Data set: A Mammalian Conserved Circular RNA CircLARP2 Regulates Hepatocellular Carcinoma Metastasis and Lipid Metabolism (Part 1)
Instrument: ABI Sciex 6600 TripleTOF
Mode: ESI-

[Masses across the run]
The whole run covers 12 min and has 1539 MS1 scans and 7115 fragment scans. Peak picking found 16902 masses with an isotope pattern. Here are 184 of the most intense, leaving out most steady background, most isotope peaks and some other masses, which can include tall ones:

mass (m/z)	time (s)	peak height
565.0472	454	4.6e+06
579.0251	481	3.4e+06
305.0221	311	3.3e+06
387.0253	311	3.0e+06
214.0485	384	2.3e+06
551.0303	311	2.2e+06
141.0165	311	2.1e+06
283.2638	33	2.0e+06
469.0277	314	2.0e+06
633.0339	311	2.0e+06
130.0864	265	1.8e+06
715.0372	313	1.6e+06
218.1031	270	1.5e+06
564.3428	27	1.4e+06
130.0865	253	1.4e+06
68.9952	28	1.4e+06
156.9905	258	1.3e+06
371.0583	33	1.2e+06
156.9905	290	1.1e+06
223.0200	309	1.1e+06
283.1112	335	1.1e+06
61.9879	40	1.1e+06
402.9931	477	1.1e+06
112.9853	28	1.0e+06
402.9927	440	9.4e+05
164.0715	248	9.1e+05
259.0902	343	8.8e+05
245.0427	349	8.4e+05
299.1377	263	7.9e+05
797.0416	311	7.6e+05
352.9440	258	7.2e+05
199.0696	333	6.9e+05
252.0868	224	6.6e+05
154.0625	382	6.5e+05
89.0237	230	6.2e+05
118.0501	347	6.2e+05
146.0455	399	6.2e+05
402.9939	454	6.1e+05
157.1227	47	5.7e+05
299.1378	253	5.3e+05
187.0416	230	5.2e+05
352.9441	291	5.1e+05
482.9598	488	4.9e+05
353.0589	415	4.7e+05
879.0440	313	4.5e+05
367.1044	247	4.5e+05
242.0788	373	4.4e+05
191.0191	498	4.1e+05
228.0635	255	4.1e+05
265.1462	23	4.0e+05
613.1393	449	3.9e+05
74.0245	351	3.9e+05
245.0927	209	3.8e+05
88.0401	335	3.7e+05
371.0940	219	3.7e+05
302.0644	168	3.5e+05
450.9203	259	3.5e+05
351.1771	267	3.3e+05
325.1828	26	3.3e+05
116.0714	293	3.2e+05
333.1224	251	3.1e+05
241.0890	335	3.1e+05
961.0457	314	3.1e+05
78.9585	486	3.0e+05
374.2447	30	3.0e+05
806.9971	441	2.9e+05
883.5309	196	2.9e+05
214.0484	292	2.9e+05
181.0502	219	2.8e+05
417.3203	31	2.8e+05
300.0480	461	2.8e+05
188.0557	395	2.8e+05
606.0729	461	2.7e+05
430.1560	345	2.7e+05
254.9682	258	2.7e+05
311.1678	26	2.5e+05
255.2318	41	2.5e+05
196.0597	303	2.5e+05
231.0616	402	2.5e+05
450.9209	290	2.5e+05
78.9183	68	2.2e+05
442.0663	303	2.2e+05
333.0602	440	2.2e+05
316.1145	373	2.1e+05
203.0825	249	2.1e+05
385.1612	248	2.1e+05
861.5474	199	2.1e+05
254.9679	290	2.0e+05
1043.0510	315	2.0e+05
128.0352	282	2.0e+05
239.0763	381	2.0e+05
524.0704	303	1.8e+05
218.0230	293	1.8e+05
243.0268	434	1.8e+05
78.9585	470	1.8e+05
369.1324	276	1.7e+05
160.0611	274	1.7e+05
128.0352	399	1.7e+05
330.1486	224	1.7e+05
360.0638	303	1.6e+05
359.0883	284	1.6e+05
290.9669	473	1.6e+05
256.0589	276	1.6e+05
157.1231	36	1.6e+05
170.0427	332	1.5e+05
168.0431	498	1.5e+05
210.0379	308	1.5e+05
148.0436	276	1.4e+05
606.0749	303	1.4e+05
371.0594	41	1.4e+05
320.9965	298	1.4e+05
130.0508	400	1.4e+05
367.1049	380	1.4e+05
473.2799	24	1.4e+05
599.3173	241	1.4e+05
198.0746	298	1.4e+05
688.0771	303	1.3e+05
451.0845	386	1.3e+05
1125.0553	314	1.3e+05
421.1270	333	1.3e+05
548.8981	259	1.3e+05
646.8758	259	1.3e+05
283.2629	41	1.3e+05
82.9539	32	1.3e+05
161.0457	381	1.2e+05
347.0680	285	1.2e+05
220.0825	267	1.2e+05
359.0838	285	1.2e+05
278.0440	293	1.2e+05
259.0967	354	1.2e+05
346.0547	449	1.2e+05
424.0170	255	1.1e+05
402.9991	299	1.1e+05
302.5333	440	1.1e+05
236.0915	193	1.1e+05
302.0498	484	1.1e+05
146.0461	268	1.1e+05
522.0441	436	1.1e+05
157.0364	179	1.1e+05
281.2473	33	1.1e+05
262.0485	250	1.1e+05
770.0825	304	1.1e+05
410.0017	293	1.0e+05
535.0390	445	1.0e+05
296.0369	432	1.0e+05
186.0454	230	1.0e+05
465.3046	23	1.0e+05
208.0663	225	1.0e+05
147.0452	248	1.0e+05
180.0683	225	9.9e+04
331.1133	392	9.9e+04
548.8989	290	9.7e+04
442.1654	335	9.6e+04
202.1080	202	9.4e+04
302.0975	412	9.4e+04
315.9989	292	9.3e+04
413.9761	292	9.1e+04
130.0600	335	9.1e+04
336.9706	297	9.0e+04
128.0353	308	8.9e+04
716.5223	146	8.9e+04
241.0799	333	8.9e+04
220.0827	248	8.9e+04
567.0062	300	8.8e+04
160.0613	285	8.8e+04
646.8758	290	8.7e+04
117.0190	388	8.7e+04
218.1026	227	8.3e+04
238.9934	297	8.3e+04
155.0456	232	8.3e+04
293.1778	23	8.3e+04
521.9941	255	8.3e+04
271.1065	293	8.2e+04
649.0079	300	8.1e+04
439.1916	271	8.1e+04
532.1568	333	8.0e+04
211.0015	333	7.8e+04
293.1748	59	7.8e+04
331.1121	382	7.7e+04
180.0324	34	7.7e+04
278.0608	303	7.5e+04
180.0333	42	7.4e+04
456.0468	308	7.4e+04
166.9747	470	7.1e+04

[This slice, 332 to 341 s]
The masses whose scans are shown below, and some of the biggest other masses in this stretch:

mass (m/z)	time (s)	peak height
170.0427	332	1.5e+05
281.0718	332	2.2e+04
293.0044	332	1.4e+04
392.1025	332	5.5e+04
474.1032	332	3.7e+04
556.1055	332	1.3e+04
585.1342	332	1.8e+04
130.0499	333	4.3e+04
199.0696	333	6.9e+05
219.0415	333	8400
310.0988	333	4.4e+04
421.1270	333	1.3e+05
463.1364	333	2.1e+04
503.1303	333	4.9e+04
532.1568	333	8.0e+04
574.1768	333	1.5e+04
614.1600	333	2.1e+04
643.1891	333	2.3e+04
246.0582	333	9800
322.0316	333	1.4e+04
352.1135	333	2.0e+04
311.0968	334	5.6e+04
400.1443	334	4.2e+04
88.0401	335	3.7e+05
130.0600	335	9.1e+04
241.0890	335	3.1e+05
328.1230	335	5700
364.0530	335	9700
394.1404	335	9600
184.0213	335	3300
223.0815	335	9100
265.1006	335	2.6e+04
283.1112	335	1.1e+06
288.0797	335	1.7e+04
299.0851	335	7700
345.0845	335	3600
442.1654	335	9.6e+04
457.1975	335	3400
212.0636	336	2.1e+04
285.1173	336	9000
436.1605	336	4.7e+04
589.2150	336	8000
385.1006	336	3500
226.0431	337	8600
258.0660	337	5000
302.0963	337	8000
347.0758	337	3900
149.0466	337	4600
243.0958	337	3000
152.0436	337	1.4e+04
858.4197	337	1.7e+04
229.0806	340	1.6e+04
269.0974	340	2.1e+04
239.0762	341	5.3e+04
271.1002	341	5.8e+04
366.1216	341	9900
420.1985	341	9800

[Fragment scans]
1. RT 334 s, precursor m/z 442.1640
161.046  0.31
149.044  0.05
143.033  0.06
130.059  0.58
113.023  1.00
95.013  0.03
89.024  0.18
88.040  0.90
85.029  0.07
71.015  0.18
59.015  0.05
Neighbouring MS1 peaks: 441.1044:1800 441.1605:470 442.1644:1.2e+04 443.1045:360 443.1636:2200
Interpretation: Low-mass fragments fit 89.024 C3H5O3-, 88.040 C3H6NO2-, 71.015 C3H3O2-, 59.015 C2H3O2-. Commonly read as 89.024 (lactate), though other structures fit. Formula: undetermined. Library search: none.

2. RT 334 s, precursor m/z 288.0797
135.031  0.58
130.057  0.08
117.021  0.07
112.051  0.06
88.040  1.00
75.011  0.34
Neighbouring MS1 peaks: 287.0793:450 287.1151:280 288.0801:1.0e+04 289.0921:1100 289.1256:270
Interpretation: Low-mass fragments fit 112.051 C4H6N3O-, 88.040 C3H6NO2-. Formula: undetermined. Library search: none.

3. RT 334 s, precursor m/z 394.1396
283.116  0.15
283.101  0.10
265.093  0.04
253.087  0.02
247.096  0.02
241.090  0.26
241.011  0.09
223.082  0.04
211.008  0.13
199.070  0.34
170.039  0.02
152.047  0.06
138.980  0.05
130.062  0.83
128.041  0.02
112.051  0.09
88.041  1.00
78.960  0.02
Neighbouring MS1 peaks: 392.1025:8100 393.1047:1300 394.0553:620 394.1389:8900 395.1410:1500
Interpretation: Low-mass fragments fit 112.051 C4H6N3O-, 88.041 C3H6NO2-. Tentative formulas, best first: C13H24N5O7S- 0.10. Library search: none.

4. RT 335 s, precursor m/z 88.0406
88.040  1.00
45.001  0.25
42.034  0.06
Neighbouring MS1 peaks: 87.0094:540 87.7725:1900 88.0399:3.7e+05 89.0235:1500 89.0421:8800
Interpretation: Neutral losses: CH2O2 to 42.034. Composition C3H6NO2-; not identified further. A better scan would help confirm this.

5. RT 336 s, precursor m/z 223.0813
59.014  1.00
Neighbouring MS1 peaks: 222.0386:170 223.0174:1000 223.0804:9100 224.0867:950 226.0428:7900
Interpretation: Composition C8H15O7-; not identified further. A better scan would help confirm this.
Structure candidates, most likely first:
- Rhamnose, CC1OC(O)C(O)C(O)C1O as [M+CH3COO]- 0.17
- Mannitol 1-acetate, CC(=O)OCC(O)C(O)C(O)C(O)CO as [M-H]- 0.04
- other 0.79

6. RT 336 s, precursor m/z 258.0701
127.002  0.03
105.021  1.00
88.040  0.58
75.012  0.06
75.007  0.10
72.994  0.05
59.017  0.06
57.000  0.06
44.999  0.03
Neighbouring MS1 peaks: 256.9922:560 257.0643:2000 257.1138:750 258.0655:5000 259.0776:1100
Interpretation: Low-mass fragments fit 88.040 C3H6NO2-. Tentative formulas, best first: C10H10F2N3O3- 0.30. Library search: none.

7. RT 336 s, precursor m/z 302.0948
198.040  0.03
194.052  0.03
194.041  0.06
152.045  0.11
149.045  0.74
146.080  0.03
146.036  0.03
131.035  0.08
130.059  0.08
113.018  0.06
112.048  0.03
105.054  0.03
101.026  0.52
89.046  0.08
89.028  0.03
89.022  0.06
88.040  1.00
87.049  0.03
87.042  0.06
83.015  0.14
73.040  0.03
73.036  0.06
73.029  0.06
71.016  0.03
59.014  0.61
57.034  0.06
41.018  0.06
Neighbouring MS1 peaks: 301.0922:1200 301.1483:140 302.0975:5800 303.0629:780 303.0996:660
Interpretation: Low-mass fragments fit 88.040 C3H6NO2-, 73.029 C3H5O2-, 59.014 C2H3O2-, 57.034 C3H5O-. Formula: undetermined. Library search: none.

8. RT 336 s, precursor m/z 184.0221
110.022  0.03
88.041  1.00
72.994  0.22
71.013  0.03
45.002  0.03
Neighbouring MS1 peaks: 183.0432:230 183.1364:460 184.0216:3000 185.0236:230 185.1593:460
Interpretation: Low-mass fragments fit 88.041 C3H6NO2-, 72.994 C2HO3-. Formula: undetermined. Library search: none.

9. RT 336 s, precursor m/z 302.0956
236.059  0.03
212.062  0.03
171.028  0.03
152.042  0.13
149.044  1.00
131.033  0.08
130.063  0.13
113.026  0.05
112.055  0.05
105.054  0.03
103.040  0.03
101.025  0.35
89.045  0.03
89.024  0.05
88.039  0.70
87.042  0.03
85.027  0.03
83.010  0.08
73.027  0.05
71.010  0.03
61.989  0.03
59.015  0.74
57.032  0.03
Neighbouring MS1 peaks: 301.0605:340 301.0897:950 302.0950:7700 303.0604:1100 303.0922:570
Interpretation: Low-mass fragments fit 101.025 C4H5O3-, 89.024 C3H5O3-, 59.015 C2H3O2-. Formula: undetermined. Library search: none.

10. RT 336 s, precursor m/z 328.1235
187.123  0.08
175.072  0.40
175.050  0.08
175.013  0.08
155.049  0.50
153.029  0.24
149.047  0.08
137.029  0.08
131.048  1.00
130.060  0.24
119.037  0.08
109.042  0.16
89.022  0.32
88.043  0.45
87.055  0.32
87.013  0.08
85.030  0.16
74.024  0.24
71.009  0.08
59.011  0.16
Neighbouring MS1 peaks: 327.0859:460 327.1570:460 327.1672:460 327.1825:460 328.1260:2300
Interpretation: Low-mass fragments fit 87.055 C3H7N2O-, 85.030 C4H5O2-, 74.024 C2H4NO2-. Commonly read as 74.024 (glycinate), though other structures fit. Formula: undetermined. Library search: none.

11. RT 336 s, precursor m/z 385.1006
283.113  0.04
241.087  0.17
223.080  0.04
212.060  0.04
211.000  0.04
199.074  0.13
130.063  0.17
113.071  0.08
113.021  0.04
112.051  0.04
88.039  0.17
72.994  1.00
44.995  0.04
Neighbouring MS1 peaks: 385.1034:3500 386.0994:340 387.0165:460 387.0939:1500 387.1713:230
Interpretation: Low-mass fragments fit 72.994 C2HO3-. Formula: undetermined. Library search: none.

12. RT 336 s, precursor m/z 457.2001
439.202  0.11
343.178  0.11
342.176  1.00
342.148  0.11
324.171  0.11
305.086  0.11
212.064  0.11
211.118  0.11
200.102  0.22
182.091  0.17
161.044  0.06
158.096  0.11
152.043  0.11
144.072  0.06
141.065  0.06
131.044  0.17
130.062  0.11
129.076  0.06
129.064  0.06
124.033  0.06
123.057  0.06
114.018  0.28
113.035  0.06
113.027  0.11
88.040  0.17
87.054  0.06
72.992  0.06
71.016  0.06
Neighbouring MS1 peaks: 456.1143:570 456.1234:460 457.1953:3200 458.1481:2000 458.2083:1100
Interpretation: Low-mass fragments fit 114.018 C4H4NO3-, 113.035 C4H5N2O2-, 88.040 C3H6NO2-, 72.992 C2HO3-. Formula: undetermined. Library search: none.

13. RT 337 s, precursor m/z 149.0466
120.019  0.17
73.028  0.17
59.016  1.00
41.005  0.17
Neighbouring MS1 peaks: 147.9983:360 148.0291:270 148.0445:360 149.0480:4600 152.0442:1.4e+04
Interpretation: Best ion formula, uncertain: C6H5N4O-. Much of the strong signal is not assigned to this ion.

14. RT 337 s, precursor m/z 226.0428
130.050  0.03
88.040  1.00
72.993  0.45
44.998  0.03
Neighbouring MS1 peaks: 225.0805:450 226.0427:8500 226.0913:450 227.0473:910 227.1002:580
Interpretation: [M+CF3COO]- of C4H7N3O; best candidate, uncertain: Creatinine, CN1CC(=O)NC1=N. Another ion of the same compound would help confirm this.

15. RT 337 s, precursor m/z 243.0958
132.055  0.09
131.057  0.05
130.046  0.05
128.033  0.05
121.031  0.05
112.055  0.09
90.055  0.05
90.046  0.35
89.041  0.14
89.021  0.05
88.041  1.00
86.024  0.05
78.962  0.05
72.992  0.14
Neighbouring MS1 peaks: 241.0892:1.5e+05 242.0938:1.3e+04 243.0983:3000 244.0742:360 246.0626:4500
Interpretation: Low-mass fragments fit 89.041 C7H5-, 88.041 C3H6NO2-, 72.992 C2HO3-. Formula: undetermined. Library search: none.

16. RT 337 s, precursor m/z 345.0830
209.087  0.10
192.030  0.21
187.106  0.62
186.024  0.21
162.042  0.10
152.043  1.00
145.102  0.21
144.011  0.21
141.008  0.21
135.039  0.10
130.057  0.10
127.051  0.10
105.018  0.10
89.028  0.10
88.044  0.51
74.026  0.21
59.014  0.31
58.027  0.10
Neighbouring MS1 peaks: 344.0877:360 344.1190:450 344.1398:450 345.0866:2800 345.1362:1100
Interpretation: Low-mass fragments fit 145.102 C11H13-, 74.026 C2H4NO2-, 59.014 C2H3O2-. Commonly read as 74.026 (glycinate), though other structures fit. Formula: undetermined. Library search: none.

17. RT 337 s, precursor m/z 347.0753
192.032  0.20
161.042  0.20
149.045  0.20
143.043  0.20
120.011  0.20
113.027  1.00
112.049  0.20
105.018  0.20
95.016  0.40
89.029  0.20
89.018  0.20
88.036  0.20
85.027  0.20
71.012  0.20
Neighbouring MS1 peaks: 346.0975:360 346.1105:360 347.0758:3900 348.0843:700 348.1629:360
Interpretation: Best ion formula, uncertain: C11H20ClO10-. Another ion of the same compound would help confirm this. Much of the strong signal is not assigned to this ion.

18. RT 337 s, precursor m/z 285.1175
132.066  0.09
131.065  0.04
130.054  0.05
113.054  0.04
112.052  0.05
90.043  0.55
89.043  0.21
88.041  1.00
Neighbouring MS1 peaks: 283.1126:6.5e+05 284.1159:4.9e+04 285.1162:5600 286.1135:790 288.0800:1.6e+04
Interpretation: Low-mass fragments fit 132.066 C5H10NO3-, 88.041 C3H6NO2-. Formula: undetermined. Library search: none.

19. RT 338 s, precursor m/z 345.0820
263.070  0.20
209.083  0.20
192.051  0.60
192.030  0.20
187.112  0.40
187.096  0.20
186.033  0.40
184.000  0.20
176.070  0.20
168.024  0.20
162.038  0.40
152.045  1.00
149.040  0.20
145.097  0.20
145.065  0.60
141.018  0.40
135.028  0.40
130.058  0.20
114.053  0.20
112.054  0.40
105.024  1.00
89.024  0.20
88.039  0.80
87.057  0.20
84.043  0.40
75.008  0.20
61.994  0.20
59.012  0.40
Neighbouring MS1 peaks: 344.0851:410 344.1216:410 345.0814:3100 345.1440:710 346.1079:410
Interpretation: Low-mass fragments fit 145.097 C6H13N2O2-, 89.024 C3H5O3-, 87.057 C3H7N2O-, 75.008 C2H3O3-. Commonly read as 89.024 (lactate), though other structures fit. Formula: undetermined. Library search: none.

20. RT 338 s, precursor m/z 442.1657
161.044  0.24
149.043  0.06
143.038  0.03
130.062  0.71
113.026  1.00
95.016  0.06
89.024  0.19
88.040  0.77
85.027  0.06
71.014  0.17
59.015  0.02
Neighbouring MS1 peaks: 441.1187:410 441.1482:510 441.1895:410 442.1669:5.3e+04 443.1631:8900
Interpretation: Low-mass fragments fit 113.026 C5H5O3-, 89.024 C3H5O3-, 88.040 C3H6NO2-, 71.014 C3H3O2-. Commonly read as 113.026 (hexuronic acid or hexose fragment), 89.024 (lactate), though other structures fit. Tentative formulas, best first: C19H28N3O7S- 0.19. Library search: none.

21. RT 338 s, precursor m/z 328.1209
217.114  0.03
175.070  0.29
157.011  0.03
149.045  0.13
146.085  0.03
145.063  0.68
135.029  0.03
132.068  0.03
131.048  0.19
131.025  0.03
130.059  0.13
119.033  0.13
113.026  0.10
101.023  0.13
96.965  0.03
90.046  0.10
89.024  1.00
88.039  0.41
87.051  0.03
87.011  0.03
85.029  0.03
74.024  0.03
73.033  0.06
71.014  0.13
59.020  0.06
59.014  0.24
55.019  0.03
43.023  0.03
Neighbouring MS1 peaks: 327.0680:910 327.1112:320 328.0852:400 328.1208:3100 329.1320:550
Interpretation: Low-mass fragments fit 113.026 C5H5O3-, 89.024 C3H5O3-, 71.014 C3H3O2-, 59.014 C2H3O2-. Commonly read as 89.024 (lactate), though other structures fit. Formula: undetermined. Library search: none.

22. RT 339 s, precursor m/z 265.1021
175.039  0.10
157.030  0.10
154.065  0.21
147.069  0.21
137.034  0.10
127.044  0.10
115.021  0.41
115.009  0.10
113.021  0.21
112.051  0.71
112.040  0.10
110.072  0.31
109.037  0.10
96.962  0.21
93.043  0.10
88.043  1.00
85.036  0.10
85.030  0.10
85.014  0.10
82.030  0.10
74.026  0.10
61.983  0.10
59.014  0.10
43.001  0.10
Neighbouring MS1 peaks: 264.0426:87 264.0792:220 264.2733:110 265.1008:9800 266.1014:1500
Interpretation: Low-mass fragments fit 112.051 C4H6N3O-, 85.030 C4H5O2-, 82.030 C4H4NO-, 74.026 C2H4NO2-, 59.014 C2H3O2-. Formula: undetermined. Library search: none.

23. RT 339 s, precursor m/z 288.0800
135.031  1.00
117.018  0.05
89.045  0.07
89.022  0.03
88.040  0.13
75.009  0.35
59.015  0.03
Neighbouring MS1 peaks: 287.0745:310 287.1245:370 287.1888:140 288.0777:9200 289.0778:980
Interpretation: Low-mass fragments fit 88.040 C3H6NO2-, 75.009 C2H3O3-. Formula: undetermined. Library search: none.

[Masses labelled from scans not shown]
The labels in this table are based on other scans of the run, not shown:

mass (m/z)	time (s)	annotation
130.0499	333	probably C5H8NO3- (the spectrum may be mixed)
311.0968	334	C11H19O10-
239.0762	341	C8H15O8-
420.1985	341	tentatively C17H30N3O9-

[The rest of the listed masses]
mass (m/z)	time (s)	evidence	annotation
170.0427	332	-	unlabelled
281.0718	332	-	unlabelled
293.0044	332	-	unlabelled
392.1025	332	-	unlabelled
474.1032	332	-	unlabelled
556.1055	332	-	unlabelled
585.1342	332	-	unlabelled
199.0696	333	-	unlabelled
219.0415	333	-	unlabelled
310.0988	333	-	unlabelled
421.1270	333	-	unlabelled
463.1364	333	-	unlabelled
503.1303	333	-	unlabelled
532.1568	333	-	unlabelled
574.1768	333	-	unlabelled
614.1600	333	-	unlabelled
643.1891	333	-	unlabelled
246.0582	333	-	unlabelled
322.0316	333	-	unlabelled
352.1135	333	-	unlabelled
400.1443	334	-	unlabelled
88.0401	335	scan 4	probably C3H6NO2-
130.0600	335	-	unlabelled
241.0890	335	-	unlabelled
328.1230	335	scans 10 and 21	unlabelled
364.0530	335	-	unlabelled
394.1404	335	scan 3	unlabelled
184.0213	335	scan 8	unlabelled
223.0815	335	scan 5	probably C8H15O7-
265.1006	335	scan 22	unlabelled
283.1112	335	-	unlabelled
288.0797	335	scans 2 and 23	unlabelled
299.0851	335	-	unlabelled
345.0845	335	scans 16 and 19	unlabelled
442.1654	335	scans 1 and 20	unlabelled
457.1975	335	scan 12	unlabelled
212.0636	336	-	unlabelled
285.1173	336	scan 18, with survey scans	probably an isotope peak of 283.1112
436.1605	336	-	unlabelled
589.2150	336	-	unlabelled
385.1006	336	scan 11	unlabelled
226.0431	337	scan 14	tentatively Creatinine, C4H7N3O [M+CF3COO]-
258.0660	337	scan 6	unlabelled
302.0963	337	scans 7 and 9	unlabelled
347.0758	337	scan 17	tentatively C11H20ClO10- (the spectrum may be mixed)
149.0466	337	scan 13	tentatively C6H5N4O- (the spectrum may be mixed)
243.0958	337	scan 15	unlabelled
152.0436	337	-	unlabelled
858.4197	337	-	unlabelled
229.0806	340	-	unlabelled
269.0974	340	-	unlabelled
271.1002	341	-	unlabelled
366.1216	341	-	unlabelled